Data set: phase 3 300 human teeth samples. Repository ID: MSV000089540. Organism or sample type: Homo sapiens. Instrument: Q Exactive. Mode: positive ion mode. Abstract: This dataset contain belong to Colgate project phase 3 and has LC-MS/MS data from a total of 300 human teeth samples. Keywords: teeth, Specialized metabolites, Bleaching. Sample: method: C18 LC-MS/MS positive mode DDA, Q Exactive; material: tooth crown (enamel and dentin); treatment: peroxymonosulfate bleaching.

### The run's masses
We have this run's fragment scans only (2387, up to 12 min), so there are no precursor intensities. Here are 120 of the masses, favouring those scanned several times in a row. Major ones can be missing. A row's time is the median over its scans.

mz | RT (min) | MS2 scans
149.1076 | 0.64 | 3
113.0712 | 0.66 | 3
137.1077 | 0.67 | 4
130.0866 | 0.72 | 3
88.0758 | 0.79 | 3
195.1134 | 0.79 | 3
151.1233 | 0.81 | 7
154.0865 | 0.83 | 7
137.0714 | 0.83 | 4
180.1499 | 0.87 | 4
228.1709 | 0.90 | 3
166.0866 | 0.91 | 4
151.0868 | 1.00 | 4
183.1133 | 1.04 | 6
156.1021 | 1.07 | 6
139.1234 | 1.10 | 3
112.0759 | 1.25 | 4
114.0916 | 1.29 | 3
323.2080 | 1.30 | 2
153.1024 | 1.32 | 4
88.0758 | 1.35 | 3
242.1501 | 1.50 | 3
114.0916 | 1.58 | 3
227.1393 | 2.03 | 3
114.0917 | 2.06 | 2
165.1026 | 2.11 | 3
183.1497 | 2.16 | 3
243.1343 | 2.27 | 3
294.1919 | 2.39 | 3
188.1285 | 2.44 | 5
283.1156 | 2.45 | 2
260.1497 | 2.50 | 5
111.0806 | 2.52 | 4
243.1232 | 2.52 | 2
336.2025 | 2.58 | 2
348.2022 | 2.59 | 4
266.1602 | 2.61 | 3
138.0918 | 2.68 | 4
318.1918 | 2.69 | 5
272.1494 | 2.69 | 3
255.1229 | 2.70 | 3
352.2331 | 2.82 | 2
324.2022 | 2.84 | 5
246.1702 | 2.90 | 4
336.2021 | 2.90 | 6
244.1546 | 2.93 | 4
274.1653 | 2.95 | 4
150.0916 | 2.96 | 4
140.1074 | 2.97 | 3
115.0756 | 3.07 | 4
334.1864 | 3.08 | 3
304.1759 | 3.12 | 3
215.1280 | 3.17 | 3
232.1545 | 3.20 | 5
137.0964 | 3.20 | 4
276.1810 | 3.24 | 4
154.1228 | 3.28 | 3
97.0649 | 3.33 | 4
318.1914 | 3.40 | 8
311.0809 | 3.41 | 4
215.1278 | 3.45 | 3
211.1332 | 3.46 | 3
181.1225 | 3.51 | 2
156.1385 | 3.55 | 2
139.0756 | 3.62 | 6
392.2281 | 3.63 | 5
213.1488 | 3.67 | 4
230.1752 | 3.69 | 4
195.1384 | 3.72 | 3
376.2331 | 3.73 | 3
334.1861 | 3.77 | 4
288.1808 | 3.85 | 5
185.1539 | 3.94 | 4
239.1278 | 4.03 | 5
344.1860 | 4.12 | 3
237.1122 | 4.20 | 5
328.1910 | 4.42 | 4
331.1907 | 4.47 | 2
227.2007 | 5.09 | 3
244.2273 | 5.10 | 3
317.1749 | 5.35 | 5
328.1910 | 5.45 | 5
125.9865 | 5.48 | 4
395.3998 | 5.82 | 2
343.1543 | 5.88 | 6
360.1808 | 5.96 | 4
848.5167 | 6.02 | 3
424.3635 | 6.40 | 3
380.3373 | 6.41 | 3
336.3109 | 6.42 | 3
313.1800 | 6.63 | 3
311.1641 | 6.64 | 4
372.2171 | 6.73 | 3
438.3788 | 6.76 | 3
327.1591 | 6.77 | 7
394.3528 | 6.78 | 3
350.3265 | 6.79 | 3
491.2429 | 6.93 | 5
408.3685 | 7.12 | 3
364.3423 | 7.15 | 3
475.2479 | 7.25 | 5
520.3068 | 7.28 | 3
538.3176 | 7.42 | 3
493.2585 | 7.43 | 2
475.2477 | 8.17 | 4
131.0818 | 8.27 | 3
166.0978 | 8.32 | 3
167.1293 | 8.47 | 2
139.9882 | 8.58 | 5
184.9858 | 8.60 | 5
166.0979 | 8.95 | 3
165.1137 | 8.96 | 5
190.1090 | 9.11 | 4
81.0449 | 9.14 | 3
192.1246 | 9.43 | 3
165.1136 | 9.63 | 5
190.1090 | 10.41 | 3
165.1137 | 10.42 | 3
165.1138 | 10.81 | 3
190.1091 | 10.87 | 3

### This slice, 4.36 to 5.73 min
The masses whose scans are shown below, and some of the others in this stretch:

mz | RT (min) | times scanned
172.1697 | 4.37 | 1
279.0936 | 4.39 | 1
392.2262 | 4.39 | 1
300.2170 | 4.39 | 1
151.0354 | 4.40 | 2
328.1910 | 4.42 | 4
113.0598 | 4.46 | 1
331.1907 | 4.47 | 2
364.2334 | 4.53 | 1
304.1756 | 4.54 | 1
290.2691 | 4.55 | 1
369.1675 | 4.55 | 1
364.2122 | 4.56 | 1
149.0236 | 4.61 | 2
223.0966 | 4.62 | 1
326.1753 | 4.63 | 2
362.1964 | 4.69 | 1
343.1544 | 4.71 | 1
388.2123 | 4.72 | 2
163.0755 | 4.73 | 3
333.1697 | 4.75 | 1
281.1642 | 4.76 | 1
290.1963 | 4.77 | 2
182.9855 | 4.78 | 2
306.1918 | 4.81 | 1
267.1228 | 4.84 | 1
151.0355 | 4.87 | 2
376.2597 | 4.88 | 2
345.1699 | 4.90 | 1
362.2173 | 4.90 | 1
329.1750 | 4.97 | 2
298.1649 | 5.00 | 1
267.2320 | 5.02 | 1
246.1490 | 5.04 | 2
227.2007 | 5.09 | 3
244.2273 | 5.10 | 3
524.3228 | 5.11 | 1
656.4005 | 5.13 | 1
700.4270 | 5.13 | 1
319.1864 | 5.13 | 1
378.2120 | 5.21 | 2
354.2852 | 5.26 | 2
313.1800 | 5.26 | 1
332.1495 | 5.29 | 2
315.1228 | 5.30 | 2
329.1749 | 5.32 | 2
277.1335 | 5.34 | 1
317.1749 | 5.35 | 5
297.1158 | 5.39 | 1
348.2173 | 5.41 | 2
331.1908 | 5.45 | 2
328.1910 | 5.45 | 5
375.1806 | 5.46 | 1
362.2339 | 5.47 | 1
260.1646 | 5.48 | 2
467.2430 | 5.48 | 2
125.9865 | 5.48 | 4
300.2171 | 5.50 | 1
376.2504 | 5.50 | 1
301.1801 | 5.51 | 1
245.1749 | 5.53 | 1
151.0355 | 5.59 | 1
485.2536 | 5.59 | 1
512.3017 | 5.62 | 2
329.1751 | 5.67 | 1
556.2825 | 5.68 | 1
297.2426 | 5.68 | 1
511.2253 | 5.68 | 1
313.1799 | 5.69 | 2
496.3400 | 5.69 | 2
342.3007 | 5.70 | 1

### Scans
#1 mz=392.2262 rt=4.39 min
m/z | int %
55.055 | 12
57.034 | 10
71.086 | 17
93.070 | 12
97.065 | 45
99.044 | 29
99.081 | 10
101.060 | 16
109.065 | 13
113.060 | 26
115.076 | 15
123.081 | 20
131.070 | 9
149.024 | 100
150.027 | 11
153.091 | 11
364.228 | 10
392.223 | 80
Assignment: Ranked ion formulas (unconfirmed): C22H34NO3S+ 0.73. The first would be C22H33NO3S as [M+H]+. Assuming C22H34NO3S+: fragments: 153.091 C9H13O2+, 149.024 C8H5O3+, 131.070 C6H11O3+, 115.076 C6H11O2+, 113.060 C6H9O2+, 109.065 C7H9O+, 101.060 C5H9O2+, 99.081 C6H11O+, 99.044 C5H7O2+, 97.065 C6H9O+, 93.070 C7H9+, 71.086 C5H11+, 57.034 C3H5O+, 55.055 C4H7+.

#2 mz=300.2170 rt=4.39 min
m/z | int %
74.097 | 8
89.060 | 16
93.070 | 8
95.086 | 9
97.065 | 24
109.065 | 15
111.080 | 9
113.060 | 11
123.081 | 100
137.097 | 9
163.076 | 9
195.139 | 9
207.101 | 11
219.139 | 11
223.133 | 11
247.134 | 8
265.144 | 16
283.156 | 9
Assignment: Best ion formula, uncertain: C16H30NO4+.
Peaks: 223.133 = C13H19O3+ | 219.139 = C14H19O2+ | 195.139 = C12H19O2+ | 163.076 = C10H11O2+ | 137.097 = C9H13O+ | 113.060 = C6H9O2+ | 111.080 = C7H11O+ | 109.065 = C7H9O+ | 97.065 = C6H9O+ | 95.086 = C7H11+ | 93.070 = C7H9+

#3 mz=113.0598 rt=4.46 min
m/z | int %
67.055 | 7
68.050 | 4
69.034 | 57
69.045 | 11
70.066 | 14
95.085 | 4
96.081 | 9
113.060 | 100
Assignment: Neutral losses: CH2O2 to 67.055. Fragments with one fitting formula: 69.045 C3H5N2+, 69.034 C4H5O+, 68.050 C4H6N+, 67.055 C5H7+.

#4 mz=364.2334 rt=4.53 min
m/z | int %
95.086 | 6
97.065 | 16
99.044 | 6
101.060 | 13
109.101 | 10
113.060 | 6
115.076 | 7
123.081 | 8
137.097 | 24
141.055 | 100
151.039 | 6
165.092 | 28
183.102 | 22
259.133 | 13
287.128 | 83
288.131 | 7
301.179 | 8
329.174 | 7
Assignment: Best ion formula, uncertain: C17H34NO7+.
Peaks: 183.102 = C10H15O3+ | 165.092 = C10H13O2+ | 151.039 = C8H7O3+ | 141.055 = C7H9O3+ | 137.097 = C9H13O+ | 115.076 = C6H11O2+ | 113.060 = C6H9O2+ | 109.101 = C8H13+ | 101.060 = C5H9O2+ | 99.044 = C5H7O2+ | 97.065 = C6H9O+ | 95.086 = C7H11+

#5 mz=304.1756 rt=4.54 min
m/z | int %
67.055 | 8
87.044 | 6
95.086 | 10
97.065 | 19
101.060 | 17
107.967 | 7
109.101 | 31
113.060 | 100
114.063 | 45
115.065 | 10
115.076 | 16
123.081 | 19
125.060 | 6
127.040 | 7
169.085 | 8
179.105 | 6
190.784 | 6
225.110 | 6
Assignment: Likely formula C14H22O6 ([M+NH4]+, ion C14H26NO6+). A better scan would help confirm this.
Peaks: 127.040 = C6H7O3+ | 125.060 = C7H9O2+ | 115.076 = C6H11O2+ | 113.060 = C6H9O2+ | 109.101 = C8H13+ | 101.060 = C5H9O2+ | 97.065 = C6H9O+ | 95.086 = C7H11+ | 87.044 = C4H7O2+ | 67.055 = C5H7+

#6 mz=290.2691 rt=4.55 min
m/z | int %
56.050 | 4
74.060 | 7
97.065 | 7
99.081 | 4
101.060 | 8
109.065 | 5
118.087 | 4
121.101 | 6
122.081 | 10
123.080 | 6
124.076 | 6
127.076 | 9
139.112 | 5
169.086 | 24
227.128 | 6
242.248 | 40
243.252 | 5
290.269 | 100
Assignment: Likely formula C16H35NO3 ([M+H]+, ion C16H36NO3+).
Peaks: 290.269 = C16H36NO3+ (precursor) | 242.248 = C15H32NO+ | 139.112 = C9H15O+ | 127.076 = C7H11O2+ | 122.081 = C4H12NO3+ | 121.101 = C9H13+ | 118.087 = C5H12NO2+ | 109.065 = C7H9O+ | 101.060 = C5H9O2+ | 99.081 = C6H11O+ | 97.065 = C6H9O+ | 74.060 = C3H8NO+ | 56.050 = C3H6N+
Ranked candidates for C16H35NO3 [M+H]+: N,N-bis(2-hydroxyethyl)dodecan-1-amine oxide, CCCCCCCCCCCC[N+]([O-])(CCO)CCO, p=21% | not listed, p=79%

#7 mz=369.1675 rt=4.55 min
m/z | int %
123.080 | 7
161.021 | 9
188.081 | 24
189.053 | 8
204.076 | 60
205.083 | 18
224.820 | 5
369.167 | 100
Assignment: Likely formula C20H26O5 ([M+Na]+, ion C20H26NaO5+).
Peaks: 369.167 = C20H26NaO5+ (precursor) | 204.076 = C10H13NaO3+• | 189.053 = C9H10NaO3+ | 188.081 = C10H13NaO2+• | 161.021 = C7H6NaO3+

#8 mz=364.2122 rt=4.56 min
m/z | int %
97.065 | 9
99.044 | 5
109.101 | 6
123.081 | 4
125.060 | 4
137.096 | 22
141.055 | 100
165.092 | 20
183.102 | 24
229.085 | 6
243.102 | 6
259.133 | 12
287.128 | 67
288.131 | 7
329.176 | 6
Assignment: Appears at about the same time as scan 7, and the two masses fit one molecule, C20H26O5, as [M+Na]+ there and [M+NH4]+ here. So this ion is probably C20H30NO5+.
Peaks: 329.176 = C20H25O4+ | 287.128 = C17H19O4+ | 259.133 = C16H19O3+ | 183.102 = C10H15O3+ | 165.092 = C10H13O2+ | 141.055 = C7H9O3+ | 137.096 = C9H13O+ | 125.060 = C7H9O2+ | 109.101 = C8H13+ | 99.044 = C5H7O2+ | 97.065 = C6H9O+

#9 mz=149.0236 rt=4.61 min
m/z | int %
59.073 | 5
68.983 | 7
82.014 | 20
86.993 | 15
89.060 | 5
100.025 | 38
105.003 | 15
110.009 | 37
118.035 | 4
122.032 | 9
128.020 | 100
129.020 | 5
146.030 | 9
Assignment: Composition C8H5O3+; not identified further. A better scan would help confirm this. Much of the strong signal is not assigned to this ion.

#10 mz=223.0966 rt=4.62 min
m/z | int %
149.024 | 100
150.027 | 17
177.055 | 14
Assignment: [M+H]+ of C12H14O4, probably Diethyl phthalate, CCOC(=O)c1ccccc1C(=O)OCC.
Peaks: 177.055 = C10H9O3+ | 149.024 = C8H5O3+
Ranked candidates for C12H14O4 [M+H]+: Diethyl phthalate, CCOC(=O)c1ccccc1C(=O)OCC, p=86% | not listed, p=14%

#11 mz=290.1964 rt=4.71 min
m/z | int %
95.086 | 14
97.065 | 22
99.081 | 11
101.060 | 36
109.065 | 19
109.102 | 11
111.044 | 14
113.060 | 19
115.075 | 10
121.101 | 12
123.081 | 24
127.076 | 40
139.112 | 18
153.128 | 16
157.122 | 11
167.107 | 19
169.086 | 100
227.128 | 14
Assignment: Likely formula C14H24O5 ([M+NH4]+, ion C14H28NO5+).
Peaks: 227.128 = C12H19O4+ | 157.122 = C9H17O2+ | 153.128 = C10H17O+ | 139.112 = C9H15O+ | 127.076 = C7H11O2+ | 121.101 = C9H13+ | 115.075 = C6H11O2+ | 113.060 = C6H9O2+ | 111.044 = C6H7O2+ | 109.102 = C8H13+ | 109.065 = C7H9O+ | 101.060 = C5H9O2+ | 99.081 = C6H11O+ | 97.065 = C6H9O+ | 95.086 = C7H11+

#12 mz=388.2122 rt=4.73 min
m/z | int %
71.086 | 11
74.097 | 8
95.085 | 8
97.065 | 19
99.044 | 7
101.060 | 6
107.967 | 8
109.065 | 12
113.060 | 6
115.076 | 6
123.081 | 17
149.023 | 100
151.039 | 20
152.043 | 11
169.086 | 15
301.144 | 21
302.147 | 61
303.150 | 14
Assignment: Best ion formula, uncertain: C22H30NO5+. A better scan would help confirm this.
Peaks: 301.144 = C18H21O4+ | 169.086 = C9H13O3+ | 151.039 = C8H7O3+ | 149.023 = C8H5O3+ | 115.076 = C6H11O2+ | 113.060 = C6H9O2+ | 109.065 = C7H9O+ | 101.060 = C5H9O2+ | 99.044 = C5H7O2+ | 97.065 = C6H9O+ | 95.085 = C7H11+ | 74.097 = C4H12N+ | 71.086 = C5H11+

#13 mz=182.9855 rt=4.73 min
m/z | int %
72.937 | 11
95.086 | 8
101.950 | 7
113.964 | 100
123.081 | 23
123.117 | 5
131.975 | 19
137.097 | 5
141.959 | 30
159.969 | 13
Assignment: Reads as iron adduct ion (FeC5H7N2O2+).

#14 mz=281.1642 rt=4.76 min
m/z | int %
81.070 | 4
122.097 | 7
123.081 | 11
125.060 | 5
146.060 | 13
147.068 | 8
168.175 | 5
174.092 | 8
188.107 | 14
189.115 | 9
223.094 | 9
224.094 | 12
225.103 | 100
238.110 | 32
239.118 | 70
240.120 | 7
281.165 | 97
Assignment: Best ion formula, uncertain: C18H21N2O+.
Peaks: 281.165 = C18H21N2O+ (precursor) | 239.118 = C15H15N2O+ | 238.110 = C15H14N2O+• | 225.103 = C14H13N2O+ | 224.094 = C14H12N2O+• | 188.107 = C12H14NO+ | 174.092 = C11H12NO+ | 146.060 = C9H8NO+ | 122.097 = C8H12N+ | 81.070 = C6H9+

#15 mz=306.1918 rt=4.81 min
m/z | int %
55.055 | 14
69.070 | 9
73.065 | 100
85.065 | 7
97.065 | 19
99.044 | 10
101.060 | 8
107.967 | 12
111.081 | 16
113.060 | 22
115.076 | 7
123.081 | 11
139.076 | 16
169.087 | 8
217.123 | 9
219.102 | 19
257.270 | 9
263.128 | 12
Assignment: Likely formula C14H24O6 ([M+NH4]+, ion C14H28NO6+).
Peaks: 217.123 = C14H17O2+ | 139.076 = C8H11O2+ | 115.076 = C6H11O2+ | 113.060 = C6H9O2+ | 111.081 = C7H11O+ | 101.060 = C5H9O2+ | 99.044 = C5H7O2+ | 97.065 = C6H9O+ | 85.065 = C5H9O+ | 73.065 = C4H9O+ | 69.070 = C5H9+ | 55.055 = C4H7+

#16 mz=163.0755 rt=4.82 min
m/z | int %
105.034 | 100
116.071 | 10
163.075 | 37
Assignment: Likely formula C10H10O2 ([M+H]+, ion C10H11O2+).
Peaks: 163.075 = C10H11O2+ (precursor) | 105.034 = C7H5O+
Ranked candidates for C10H10O2 [M+H]+: Benzoylacetone, CC(=O)CC(=O)c1ccccc1, p=35% | 1-hexa-1,3,5-triynoxybutan-2-ol, C#CC#CC#COCC(O)CC, p=16% | 1-(7-methoxycyclohepta-1,3,4,6-tetraen-1-yl)ethanone, COC1=CC=C=CC=C1C(C)=O, p=11% | Allyl benzoate, C=CCOC(=O)c1ccccc1, p=9% | not listed, p=29%

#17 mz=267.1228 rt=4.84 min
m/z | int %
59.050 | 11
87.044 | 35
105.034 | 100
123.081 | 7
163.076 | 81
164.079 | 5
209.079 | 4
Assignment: Best ion formula, uncertain: C15H15N4O+. This spectrum alone may not be enough to confirm it.

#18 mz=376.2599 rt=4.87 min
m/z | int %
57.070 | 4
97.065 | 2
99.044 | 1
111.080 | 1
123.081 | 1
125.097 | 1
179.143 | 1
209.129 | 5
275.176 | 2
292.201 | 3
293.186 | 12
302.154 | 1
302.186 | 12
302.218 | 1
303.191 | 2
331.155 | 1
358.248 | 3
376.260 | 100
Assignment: [M+H]+ of C21H33N3O3, probably CC(C)(C)C(=O)Nc1cc(NC(=O)C(C)(C)C)cc(NC(=O)C(C)(C)C)c1.
Peaks: 376.260 = C21H34N3O3+ (precursor) | 358.248 = C21H32N3O2+ | 302.186 = C17H24N3O2+ | 293.186 = C16H25N2O3+ | 292.201 = C16H26N3O2+ (piece *Nc1cc(NC(=O)C(C)(C)C)cc(NC(=O)C(C)(C)C)c1) | 275.176 = C16H23N2O2+ (piece *c1cc(NC(=O)C(C)(C)C)cc(NC(=O)C(C)(C)C)c1) | 209.129 = C11H17N2O2+ | 179.143 = C12H19O+ | 125.097 = C8H13O+ | 111.080 = C7H11O+ | 99.044 = C5H7O2+ | 97.065 = C6H9O+ | 57.070 = C4H9+ (piece *C(C)(C)C)
Ranked candidates for C21H33N3O3 [M+H]+: CC(C)(C)C(=O)Nc1cc(NC(=O)C(C)(C)C)cc(NC(=O)C(C)(C)C)c1, p=73% | not listed, p=27%

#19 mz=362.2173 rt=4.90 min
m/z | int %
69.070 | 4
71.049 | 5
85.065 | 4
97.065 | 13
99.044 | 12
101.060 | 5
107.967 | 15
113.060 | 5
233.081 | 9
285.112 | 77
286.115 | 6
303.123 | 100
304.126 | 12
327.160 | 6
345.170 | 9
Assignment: Composition C17H32NO7+; not identified further. A better scan would help confirm this. Much of the strong signal is not assigned to this ion.

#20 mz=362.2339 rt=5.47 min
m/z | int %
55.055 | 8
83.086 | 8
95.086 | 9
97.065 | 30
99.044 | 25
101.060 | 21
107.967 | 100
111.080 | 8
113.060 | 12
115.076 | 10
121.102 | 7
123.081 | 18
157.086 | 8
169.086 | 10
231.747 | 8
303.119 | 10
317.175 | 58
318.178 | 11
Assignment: Fragments with one fitting formula: 121.102 C9H13+, 115.076 C6H11O2+, 113.060 C6H9O2+, 101.060 C5H9O2+, 99.044 C5H7O2+, 97.065 C6H9O+, 95.086 C7H11+, 83.086 C6H11+, 55.055 C4H7+.

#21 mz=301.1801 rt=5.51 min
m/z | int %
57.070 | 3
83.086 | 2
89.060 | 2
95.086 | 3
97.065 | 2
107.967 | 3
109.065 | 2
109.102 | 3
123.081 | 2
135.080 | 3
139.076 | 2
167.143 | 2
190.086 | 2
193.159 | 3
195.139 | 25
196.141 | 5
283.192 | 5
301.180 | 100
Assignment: Best ion formula, uncertain: C19H25O3+.
Peaks: 301.180 = C19H25O3+ (precursor) | 195.139 = C12H19O2+ | 193.159 = C13H21O+ | 167.143 = C11H19O+ | 139.076 = C8H11O2+ | 135.080 = C9H11O+ | 109.102 = C8H13+ | 109.065 = C7H9O+ | 97.065 = C6H9O+ | 95.086 = C7H11+ | 83.086 = C6H11+ | 57.070 = C4H9+
Ranked candidates for C19H24O3 [M+H]+: adrenosterone, CC12CC(=O)C3C(CCC4=CC(=O)CCC43C)C1CCC2=O, p=25% | CC12CC(=O)C3C(CCC4CC(=O)C=CC43C)C1CCC2=O, p=14% | CC12CCCC1C1C(=O)C(=O)C3=CC(=O)CCC3(C)C1CC2, p=4% | not listed, p=57%

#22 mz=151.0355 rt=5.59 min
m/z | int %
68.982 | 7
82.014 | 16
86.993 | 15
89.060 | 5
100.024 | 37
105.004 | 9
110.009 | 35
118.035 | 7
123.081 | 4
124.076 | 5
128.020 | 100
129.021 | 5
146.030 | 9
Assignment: Reads as magnesium adduct ion (MgC5H7N2O2+).

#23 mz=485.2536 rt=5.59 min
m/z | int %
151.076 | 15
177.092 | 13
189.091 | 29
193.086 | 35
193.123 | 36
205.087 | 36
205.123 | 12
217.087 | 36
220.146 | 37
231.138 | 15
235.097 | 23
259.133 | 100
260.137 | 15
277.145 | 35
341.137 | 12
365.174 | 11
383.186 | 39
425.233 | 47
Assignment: Likely formula C28H36O7 ([M+H]+, ion C28H37O7+).
Peaks: 425.233 = C26H33O5+ | 383.186 = C23H27O5+ | 365.174 = C23H25O4+ | 341.137 = C20H21O5+ | 277.145 = C16H21O4+ | 259.133 = C16H19O3+ | 235.097 = C13H15O4+ | 231.138 = C15H19O2+ | 220.146 = C14H20O2+• | 217.087 = C13H13O3+ | 205.123 = C13H17O2+ | 205.087 = C12H13O3+ | 193.123 = C12H17O2+ | 193.086 = C11H13O3+ | 189.091 = C12H13O2+ | 177.092 = C11H13O2+ | 151.076 = C9H11O2+
Ranked candidates for C28H36O7 [M+H]+: CCCc1c(OCCCOc2ccc(C(C)=O)c(OC)c2CCC)ccc2c1OC(C(=O)O)CC2, p=39% | not listed, p=61%

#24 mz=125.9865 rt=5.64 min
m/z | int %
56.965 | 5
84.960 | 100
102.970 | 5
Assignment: Reads as calcium adduct ion (CaC3H4NO2+).

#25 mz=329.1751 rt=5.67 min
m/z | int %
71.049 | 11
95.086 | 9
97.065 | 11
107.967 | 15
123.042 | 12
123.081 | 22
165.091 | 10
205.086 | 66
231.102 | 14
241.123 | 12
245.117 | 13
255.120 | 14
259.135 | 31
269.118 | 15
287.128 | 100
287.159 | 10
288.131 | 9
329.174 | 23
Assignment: Likely formula C20H24O4 ([M+H]+, ion C20H25O4+).
Peaks: 329.174 = C20H25O4+ (precursor) | 287.128 = C17H19O4+ | 269.118 = C17H17O3+ | 245.117 = C15H17O3+ | 241.123 = C16H17O2+ | 231.102 = C14H15O3+ | 205.086 = C12H13O3+ | 165.091 = C10H13O2+ | 97.065 = C6H9O+ | 95.086 = C7H11+ | 71.049 = C4H7O+

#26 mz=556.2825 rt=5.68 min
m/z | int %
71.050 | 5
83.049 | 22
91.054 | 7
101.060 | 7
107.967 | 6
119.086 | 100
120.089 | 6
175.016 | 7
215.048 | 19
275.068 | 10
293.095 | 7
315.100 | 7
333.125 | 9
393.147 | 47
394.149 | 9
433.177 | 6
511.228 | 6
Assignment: Fragments with one fitting formula: 119.086 C9H11+, 91.054 C7H7+, 83.049 C5H7O+.

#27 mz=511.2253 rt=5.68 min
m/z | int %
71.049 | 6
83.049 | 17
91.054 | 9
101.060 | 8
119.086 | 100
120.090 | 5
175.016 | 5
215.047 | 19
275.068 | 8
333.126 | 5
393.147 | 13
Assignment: Best ion formula, uncertain: C29H36O6P+.
Peaks: 333.126 = C18H22O4P+ | 275.068 = C11H16O6P+ | 215.047 = C9H12O4P+ | 175.016 = C6H8O4P+ | 119.086 = C9H11+ | 101.060 = C5H9O2+ | 91.054 = C7H7+ | 83.049 = C5H7O+ | 71.049 = C4H7O+
Ranked candidates for C29H35O6P [M+H]+: CC(C)(c1ccccc1)c1ccc(OP2(=O)OCC(CO)(CO)CO2)c(C(C)(C)c2ccccc2)c1 (in silico), p=10% | not listed, p=90%

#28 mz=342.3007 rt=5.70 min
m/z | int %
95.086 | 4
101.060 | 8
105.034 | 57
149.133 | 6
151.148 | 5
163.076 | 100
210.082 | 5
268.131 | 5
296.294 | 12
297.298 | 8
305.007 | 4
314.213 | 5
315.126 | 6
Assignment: Composition C20H40NO3+; not identified further.

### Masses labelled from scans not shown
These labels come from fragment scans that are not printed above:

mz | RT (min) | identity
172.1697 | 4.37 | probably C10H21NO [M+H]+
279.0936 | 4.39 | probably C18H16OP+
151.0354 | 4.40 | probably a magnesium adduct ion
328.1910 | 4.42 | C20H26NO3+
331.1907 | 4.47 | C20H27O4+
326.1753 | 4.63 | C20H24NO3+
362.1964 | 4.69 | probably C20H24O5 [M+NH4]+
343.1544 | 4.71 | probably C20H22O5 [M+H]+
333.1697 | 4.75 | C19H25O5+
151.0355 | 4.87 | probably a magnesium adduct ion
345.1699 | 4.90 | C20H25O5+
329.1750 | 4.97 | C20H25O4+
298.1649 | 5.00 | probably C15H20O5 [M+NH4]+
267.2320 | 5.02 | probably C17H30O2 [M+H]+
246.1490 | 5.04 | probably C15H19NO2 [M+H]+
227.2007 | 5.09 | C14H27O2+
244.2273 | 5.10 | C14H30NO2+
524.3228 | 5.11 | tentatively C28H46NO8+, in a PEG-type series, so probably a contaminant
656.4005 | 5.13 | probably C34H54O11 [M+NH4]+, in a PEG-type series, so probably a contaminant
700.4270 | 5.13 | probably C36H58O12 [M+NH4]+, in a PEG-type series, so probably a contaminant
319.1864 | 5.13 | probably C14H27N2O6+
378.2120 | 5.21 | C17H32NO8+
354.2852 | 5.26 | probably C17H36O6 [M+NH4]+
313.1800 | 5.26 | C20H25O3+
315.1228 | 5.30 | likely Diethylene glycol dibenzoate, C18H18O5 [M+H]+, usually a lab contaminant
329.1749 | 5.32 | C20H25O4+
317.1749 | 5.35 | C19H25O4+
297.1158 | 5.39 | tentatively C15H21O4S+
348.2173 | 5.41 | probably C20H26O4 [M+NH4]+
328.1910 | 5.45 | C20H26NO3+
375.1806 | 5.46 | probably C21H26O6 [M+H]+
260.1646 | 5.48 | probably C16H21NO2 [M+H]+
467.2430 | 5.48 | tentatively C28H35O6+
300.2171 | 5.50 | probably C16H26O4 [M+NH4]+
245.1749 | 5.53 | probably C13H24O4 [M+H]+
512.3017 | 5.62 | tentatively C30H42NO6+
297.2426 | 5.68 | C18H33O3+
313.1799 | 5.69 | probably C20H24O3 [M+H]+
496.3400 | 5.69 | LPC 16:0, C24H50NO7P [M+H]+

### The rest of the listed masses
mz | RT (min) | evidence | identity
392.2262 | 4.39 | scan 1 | unassigned
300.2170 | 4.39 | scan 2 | tentatively C16H30NO4+
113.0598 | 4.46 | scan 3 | unassigned
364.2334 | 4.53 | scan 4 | tentatively C17H34NO7+
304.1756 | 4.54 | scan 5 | probably C14H22O6 [M+NH4]+
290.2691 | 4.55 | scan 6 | probably C16H35NO3 [M+H]+
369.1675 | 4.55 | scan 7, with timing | probably [M+Na]+ of the molecule that gives 364.2122 (C20H26O5)
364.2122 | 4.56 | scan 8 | probably C20H26O5 [M+NH4]+
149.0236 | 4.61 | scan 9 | probably C8H5O3+ (the spectrum may be mixed)
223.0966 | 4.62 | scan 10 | likely Diethyl phthalate, C12H14O4 [M+H]+, usually a lab contaminant
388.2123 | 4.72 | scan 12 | tentatively C22H30NO5+
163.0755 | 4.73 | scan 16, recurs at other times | probably C10H10O2 [M+H]+ (perhaps background, or a peak's tail)
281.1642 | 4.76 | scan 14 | tentatively C18H21N2O+
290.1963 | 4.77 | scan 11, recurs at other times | probably C14H24O5 [M+NH4]+ (perhaps background, or a peak's tail)
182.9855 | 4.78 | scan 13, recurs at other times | probably an iron adduct ion (perhaps background, or a peak's tail)
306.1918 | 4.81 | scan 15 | probably C14H24O6 [M+NH4]+
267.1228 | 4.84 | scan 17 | tentatively C15H15N4O+
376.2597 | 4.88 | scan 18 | likely CC(C)(C)C(=O)Nc1cc(NC(=O)C(C)(C)C)cc(NC(=O)C(C)(C)C)c1, C21H33N3O3 [M+H]+, usually a lab contaminant
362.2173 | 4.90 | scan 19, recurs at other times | probably C17H32NO7+ (the spectrum may be mixed) (perhaps background, or a peak's tail)
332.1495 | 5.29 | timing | probably [M+NH4]+ of the molecule that gives 315.1228 (likely Diethylene glycol dibenzoate), usually a lab contaminant
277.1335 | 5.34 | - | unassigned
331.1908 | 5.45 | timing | probably [M+H]+ of the molecule that gives 348.2173 (C20H26O4)
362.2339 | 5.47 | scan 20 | unassigned
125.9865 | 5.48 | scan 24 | probably a calcium adduct ion
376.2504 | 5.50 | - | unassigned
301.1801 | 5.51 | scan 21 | tentatively C19H25O3+
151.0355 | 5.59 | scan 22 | probably a magnesium adduct ion
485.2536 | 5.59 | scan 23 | probably C28H36O7 [M+H]+
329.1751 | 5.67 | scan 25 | probably C20H24O4 [M+H]+
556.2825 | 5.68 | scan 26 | unassigned
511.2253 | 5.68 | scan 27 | tentatively C29H36O6P+
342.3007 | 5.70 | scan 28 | probably C20H40NO3+

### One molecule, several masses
- At 4.56 min, 2 masses probably come from one molecule, C20H26O5: 364.2122 [M+NH4]+ and 369.1675 [M+Na]+.
- At 5.30 min, 2 masses probably come from one molecule, likely Diethylene glycol dibenzoate (C18H18O5), usually a lab contaminant: 315.1228 [M+H]+ and 332.1495 [M+NH4]+.
- At 5.41 min, 2 masses probably come from one molecule, C20H26O4: 348.2173 [M+NH4]+ and 331.1908 [M+H]+.